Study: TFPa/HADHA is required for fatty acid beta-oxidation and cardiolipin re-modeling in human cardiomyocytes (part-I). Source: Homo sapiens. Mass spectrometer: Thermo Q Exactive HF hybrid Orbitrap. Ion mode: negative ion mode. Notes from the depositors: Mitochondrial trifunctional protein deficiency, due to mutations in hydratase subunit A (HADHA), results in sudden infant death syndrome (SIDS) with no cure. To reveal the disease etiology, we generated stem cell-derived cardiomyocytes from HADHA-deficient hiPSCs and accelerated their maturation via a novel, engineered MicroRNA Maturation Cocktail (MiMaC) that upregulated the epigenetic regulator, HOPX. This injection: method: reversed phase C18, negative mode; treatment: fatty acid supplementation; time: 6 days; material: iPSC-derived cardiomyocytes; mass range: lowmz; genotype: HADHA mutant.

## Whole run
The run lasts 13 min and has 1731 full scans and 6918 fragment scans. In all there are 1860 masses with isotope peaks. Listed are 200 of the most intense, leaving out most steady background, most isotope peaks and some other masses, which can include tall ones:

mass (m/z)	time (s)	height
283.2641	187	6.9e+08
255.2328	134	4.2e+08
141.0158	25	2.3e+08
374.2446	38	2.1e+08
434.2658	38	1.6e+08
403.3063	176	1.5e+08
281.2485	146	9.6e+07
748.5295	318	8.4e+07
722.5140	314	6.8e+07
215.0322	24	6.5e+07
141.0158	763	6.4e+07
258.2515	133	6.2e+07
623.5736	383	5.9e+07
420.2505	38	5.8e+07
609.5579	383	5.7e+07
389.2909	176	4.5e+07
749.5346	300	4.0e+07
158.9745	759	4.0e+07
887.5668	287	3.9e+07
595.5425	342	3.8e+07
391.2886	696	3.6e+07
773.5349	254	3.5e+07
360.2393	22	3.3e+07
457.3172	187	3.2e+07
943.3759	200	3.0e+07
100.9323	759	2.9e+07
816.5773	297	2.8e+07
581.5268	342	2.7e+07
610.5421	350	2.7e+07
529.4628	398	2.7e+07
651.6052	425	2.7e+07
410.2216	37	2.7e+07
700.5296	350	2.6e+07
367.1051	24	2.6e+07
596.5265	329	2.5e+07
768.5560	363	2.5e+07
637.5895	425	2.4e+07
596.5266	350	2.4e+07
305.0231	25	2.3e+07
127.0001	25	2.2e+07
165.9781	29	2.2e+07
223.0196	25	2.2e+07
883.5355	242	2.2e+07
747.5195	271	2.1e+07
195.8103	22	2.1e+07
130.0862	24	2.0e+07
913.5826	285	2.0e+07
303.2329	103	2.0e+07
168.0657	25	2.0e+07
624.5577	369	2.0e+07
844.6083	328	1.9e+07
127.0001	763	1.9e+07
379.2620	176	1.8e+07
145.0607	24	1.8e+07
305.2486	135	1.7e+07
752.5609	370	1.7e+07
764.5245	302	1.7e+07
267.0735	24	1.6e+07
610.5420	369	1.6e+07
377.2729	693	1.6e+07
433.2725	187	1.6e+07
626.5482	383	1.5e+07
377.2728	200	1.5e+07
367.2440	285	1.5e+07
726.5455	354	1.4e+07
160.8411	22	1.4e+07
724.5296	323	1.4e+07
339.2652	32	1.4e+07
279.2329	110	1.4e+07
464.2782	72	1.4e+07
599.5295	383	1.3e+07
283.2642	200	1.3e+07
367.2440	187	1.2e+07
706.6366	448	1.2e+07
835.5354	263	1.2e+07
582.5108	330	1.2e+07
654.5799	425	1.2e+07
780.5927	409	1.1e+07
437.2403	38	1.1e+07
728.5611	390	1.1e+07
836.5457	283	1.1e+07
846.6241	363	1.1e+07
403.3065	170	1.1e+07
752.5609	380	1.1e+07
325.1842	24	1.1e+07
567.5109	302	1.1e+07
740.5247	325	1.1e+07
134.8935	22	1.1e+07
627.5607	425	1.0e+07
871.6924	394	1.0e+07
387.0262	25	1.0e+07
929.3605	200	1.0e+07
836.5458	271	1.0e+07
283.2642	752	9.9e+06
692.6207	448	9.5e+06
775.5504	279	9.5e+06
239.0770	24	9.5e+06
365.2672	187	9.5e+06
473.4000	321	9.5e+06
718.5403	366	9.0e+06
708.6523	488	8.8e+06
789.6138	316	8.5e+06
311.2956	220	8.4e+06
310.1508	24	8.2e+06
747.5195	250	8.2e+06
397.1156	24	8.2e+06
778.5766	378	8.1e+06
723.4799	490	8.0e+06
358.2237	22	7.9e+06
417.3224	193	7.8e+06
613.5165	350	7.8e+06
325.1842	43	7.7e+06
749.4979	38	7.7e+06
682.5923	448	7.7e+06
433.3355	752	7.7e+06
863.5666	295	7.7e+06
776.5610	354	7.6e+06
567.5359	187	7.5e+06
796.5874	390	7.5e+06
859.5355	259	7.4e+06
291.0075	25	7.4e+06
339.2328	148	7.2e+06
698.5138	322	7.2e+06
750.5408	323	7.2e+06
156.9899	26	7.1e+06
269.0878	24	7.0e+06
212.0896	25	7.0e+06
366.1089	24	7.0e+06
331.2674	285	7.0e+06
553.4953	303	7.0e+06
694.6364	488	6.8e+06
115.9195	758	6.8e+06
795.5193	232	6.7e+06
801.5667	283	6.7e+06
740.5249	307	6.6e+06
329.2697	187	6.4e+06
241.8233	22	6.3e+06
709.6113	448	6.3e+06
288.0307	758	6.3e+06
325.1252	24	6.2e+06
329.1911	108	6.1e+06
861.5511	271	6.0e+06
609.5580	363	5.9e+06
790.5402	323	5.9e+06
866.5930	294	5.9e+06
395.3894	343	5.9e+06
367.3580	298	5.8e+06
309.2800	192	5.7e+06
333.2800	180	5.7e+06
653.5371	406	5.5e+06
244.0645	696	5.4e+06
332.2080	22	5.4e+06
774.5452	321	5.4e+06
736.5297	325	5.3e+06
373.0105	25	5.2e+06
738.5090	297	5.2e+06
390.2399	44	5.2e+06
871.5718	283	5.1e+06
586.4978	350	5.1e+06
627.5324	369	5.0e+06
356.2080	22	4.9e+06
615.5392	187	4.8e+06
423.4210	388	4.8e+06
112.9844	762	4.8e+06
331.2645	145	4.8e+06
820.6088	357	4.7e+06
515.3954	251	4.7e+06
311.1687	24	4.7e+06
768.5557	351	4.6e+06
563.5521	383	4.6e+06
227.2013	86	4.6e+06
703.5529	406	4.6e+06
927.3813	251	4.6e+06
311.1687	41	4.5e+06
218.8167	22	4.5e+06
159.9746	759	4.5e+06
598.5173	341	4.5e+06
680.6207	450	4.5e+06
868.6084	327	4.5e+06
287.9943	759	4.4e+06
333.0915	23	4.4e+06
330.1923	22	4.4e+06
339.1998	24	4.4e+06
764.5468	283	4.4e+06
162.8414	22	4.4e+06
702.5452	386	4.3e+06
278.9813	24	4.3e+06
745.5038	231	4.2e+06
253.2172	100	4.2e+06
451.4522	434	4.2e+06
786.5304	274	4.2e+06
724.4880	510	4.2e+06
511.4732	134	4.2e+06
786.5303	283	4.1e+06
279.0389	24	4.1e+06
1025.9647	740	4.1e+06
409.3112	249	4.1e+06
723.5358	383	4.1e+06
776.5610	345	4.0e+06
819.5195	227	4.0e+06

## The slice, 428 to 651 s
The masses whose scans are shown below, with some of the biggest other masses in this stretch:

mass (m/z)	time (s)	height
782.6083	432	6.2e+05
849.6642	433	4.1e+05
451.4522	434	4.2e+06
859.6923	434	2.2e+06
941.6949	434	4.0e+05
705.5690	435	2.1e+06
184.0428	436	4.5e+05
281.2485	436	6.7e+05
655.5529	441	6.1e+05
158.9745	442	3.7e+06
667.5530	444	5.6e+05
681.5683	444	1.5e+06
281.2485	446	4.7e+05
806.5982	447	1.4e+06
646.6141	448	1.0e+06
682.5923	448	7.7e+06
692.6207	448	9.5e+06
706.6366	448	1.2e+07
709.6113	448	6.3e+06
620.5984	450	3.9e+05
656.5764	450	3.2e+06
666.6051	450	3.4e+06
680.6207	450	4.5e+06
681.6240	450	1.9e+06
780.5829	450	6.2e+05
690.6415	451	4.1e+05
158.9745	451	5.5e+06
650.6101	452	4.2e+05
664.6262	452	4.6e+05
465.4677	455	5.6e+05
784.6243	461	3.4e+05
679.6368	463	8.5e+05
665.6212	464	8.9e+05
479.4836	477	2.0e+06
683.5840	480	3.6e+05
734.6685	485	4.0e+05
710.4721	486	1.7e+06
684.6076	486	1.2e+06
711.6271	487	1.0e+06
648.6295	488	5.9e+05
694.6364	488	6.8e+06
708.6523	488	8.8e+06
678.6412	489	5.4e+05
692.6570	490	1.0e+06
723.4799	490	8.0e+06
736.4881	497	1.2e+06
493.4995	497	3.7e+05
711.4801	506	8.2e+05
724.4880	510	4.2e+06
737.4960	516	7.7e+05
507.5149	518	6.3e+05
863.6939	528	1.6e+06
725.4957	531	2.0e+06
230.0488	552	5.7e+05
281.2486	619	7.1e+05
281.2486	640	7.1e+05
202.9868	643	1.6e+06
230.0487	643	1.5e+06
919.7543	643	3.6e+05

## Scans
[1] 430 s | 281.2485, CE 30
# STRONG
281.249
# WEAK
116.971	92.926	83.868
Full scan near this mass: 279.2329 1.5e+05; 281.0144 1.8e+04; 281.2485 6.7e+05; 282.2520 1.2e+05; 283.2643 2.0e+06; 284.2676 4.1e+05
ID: Reads as inorganic or metal-containing ion. This scan alone may not settle the call.

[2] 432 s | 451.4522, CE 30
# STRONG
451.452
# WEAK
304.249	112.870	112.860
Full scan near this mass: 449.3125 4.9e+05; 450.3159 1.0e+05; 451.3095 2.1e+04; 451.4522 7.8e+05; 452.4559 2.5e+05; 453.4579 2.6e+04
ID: Ion formula probably C30H59O2-. This scan alone may not settle the call.

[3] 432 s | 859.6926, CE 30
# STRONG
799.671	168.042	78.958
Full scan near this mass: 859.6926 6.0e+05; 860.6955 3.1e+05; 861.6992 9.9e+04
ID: C48H96N2O8P-; most likely C47H95N2O6P as [M+HCOO]-. No structure assigned.
Annotated peaks:
- 168.042: C4H11NO4P-
- 799.671: C46H92N2O6P- (loss of C2H4O2)

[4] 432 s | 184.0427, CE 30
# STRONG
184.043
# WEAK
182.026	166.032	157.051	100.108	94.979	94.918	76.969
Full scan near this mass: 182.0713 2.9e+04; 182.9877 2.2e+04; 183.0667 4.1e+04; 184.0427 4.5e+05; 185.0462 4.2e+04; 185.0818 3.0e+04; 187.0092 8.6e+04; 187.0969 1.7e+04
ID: Precursor loses H2O to 166.032. Formula: undetermined. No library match.

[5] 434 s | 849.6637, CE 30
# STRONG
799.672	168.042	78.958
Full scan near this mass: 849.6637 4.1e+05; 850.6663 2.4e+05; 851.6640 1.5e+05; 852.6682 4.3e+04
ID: Comes out with scan 3, and the two masses fit one molecule, C47H95N2O6P, as [M+HCOO]- there and [M+Cl]- here. So this ion is probably C47H95ClN2O6P-.

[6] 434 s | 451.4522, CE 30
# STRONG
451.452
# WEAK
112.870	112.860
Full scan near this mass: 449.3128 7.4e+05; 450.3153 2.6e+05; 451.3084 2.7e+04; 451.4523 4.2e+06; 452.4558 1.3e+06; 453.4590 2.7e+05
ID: Ion formula probably C30H59O2-.

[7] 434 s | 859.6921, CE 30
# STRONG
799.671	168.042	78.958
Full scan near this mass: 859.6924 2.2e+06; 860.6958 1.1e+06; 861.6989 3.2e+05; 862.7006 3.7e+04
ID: C48H96N2O8P-; most likely C47H95N2O6P as [M+HCOO]-. No structure assigned.
Annotated peaks:
- 168.042: C4H11NO4P-
- 799.671: C46H92N2O6P- (loss of C2H4O2)

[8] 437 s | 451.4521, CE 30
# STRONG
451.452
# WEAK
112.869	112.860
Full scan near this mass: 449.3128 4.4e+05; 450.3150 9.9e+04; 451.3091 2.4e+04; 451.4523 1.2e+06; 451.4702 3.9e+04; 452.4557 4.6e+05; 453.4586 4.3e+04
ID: Ion formula probably C30H59O2-.

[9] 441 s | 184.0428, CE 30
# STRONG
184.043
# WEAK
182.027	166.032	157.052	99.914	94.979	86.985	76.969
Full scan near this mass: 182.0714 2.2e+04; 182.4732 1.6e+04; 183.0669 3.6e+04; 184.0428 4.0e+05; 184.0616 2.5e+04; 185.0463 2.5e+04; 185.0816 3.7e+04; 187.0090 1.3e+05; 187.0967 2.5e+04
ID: Precursor loses H2O to 166.032. Formula: undetermined. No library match.

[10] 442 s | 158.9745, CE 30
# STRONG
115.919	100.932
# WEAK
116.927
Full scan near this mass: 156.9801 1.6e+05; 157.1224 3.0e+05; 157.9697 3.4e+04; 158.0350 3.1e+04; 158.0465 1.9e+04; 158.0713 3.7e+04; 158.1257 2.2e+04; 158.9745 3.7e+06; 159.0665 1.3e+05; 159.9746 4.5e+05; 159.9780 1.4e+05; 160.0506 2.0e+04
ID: Reads as inorganic or metal-containing ion.

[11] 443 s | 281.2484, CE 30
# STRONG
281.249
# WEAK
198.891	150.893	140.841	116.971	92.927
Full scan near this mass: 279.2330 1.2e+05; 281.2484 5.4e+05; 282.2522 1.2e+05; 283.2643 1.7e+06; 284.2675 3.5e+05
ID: Reads as inorganic or metal-containing ion. This scan alone may not settle the call.

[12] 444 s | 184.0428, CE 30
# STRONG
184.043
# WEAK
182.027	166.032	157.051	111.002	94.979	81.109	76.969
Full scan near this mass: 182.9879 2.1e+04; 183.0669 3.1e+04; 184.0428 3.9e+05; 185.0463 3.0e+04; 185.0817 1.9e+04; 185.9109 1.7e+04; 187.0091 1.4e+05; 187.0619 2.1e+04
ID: Precursor loses H2O to 166.032. Formula: undetermined. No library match.

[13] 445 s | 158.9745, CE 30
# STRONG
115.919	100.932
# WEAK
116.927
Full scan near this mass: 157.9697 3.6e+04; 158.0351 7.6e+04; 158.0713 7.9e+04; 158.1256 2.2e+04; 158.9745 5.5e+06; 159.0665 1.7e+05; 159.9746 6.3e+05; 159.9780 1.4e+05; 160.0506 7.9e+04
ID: Reads as inorganic or metal-containing ion.

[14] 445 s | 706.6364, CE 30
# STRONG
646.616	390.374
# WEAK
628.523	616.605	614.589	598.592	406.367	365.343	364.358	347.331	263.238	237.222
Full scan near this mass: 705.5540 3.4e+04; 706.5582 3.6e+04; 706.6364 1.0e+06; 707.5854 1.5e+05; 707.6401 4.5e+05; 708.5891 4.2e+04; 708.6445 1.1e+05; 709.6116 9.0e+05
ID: Composition C44H84NO5-; not identified further.

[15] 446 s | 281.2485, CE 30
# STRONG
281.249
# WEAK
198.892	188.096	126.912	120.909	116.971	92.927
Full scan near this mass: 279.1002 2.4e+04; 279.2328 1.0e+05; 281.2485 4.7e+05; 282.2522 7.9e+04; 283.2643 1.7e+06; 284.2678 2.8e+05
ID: Reads as inorganic or metal-containing ion. This scan alone may not settle the call.

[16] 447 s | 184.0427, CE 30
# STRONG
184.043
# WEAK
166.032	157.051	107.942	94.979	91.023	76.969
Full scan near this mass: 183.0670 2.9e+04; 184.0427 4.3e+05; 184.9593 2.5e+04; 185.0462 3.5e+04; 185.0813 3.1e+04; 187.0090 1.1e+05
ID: Precursor loses H2O to 166.032. Formula: undetermined. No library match.

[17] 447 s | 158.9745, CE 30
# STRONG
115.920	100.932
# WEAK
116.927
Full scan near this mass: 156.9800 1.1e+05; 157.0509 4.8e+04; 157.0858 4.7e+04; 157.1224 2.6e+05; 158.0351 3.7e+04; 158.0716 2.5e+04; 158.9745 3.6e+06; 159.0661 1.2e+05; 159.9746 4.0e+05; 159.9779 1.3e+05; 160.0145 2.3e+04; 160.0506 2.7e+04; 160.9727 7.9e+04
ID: Reads as inorganic or metal-containing ion.

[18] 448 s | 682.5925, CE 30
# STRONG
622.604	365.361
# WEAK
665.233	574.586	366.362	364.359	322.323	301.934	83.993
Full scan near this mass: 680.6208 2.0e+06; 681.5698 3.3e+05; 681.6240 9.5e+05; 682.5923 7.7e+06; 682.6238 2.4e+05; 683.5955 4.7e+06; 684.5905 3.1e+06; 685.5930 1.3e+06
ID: Elutes with scan 14, and the two masses fit one molecule, C42H81NO3, as [M+CH3COO]- there and [M+Cl]- here. The ion is then C42H81ClNO3-.

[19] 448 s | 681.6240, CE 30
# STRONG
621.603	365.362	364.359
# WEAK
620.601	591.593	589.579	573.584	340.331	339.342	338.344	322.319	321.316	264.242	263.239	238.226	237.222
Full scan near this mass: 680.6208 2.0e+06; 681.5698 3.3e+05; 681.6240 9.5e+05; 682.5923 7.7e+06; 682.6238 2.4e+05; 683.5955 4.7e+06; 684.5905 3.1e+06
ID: Composition C42H82NO5-; not identified further. What was isolated is the M+1 isotope of that ion.

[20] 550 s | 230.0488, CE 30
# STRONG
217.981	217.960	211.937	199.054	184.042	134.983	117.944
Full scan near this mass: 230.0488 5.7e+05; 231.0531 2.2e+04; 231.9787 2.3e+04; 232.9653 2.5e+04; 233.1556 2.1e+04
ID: Reads as inorganic or metal-containing ion.

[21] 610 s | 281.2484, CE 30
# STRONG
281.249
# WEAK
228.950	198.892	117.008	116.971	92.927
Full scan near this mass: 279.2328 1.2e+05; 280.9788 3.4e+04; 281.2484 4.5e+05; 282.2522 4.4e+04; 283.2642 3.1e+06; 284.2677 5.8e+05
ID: Reads as inorganic or metal-containing ion. This scan alone may not settle the call.

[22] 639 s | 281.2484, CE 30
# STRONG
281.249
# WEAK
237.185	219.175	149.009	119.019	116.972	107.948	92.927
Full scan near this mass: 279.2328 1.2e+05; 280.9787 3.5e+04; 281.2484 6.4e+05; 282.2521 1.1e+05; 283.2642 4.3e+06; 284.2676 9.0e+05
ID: Reads as inorganic or metal-containing ion. This scan alone may not settle the call.

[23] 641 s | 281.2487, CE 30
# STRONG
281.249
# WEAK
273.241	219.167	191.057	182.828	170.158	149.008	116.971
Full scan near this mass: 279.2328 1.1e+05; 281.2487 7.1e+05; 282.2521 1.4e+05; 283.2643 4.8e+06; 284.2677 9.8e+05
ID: Reads as inorganic or metal-containing ion. This scan alone may not settle the call.

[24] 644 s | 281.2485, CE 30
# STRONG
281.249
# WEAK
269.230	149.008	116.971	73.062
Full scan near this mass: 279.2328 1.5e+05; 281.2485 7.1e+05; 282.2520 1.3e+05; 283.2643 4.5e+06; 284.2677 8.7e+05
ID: Reads as inorganic or metal-containing ion. This scan alone may not settle the call.

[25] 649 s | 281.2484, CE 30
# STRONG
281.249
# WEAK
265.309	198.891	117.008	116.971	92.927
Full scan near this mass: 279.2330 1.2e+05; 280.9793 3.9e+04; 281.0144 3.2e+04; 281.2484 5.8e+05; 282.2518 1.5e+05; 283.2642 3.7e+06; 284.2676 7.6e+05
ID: Reads as inorganic or metal-containing ion. This scan alone may not settle the call.

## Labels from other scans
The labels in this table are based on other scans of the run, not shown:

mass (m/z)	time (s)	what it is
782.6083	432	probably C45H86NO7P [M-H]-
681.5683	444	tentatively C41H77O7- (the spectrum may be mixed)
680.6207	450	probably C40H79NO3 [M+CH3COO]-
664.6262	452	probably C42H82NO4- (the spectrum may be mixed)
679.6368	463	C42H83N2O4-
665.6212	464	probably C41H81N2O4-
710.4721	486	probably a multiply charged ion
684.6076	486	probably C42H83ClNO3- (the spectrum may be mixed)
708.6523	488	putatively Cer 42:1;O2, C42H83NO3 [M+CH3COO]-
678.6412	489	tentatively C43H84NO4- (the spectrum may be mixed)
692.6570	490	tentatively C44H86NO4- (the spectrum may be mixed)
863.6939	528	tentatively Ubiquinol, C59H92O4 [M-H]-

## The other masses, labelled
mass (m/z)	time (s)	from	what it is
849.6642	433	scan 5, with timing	probably [M+Cl]- of the molecule that gives 859.6923 (C47H95N2O6P)
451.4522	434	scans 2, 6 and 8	tentatively C30H59O2-
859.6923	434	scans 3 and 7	probably C47H95N2O6P [M+HCOO]-
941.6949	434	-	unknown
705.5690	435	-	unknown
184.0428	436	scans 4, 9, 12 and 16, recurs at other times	unknown (perhaps background, or a peak's tail)
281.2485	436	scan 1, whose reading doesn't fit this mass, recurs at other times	unknown (perhaps background, or a peak's tail)
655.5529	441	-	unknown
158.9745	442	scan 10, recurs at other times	probably an inorganic or metal-containing ion (perhaps background, or a peak's tail)
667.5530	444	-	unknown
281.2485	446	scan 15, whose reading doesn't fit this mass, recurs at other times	unknown (perhaps background, or a peak's tail)
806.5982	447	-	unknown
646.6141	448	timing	probably [M-H]- of the molecule that gives 706.6366 (C42H81NO3)
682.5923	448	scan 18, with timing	probably [M+Cl]- of the molecule that gives 706.6366 (C42H81NO3)
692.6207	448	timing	probably [M+HCOO]- of the molecule that gives 706.6366 (C42H81NO3)
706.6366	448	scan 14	probably C44H84NO5-, which with 646.6141, 692.6207, 682.5923 and 709.6113 fits [M+CH3COO]- of C42H81NO3
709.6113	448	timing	probably [M+NO3]- of the molecule that gives 706.6366 (C42H81NO3)
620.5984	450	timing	probably [M-H]- of the molecule that gives 680.6207 (C40H79NO3)
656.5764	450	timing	probably [M+Cl]- of the molecule that gives 680.6207 (C40H79NO3)
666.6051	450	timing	probably [M+HCOO]- of the molecule that gives 680.6207 (C40H79NO3)
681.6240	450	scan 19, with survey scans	probably an isotope peak of 680.6207
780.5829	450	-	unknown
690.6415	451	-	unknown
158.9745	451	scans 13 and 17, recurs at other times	probably an inorganic or metal-containing ion (perhaps background, or a peak's tail)
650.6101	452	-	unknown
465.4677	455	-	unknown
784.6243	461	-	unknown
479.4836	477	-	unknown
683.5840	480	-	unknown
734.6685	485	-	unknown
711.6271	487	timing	probably [M+NO3]- of the molecule that gives 708.6523 (putatively Cer 42:1;O2)
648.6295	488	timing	probably [M-H]- of the molecule that gives 708.6523 (putatively Cer 42:1;O2)
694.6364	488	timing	probably [M+HCOO]- of the molecule that gives 708.6523 (putatively Cer 42:1;O2)
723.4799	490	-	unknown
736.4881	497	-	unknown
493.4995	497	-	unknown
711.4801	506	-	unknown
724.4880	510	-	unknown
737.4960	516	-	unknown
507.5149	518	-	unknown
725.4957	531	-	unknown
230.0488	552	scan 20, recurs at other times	probably an inorganic or metal-containing ion (perhaps background, or a peak's tail)
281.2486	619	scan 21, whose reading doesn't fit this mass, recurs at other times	unknown (perhaps background, or a peak's tail)
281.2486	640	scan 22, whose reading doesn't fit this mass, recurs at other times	unknown (perhaps background, or a peak's tail)
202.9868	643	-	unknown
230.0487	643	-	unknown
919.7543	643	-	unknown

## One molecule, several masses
- At 434 s, 2 masses probably come from one molecule, C47H95N2O6P: 859.6923 [M+HCOO]- and 849.6642 [M+Cl]-.
- At 448 s, 5 masses probably come from one molecule, C42H81NO3: 706.6366 [M+CH3COO]-, 646.6141 [M-H]-, 692.6207 [M+HCOO]-, 682.5923 [M+Cl]- and 709.6113 [M+NO3]-.
- At 450 s, 4 masses probably come from one molecule, C40H79NO3: 680.6207 [M+CH3COO]-, 620.5984 [M-H]-, 666.6051 [M+HCOO]- and 656.5764 [M+Cl]-.
- At 488 s, 4 masses probably come from one molecule, putatively Cer 42:1;O2 (C42H83NO3): 708.6523 [M+CH3COO]-, 648.6295 [M-H]-, 694.6364 [M+HCOO]- and 711.6271 [M+NO3]-.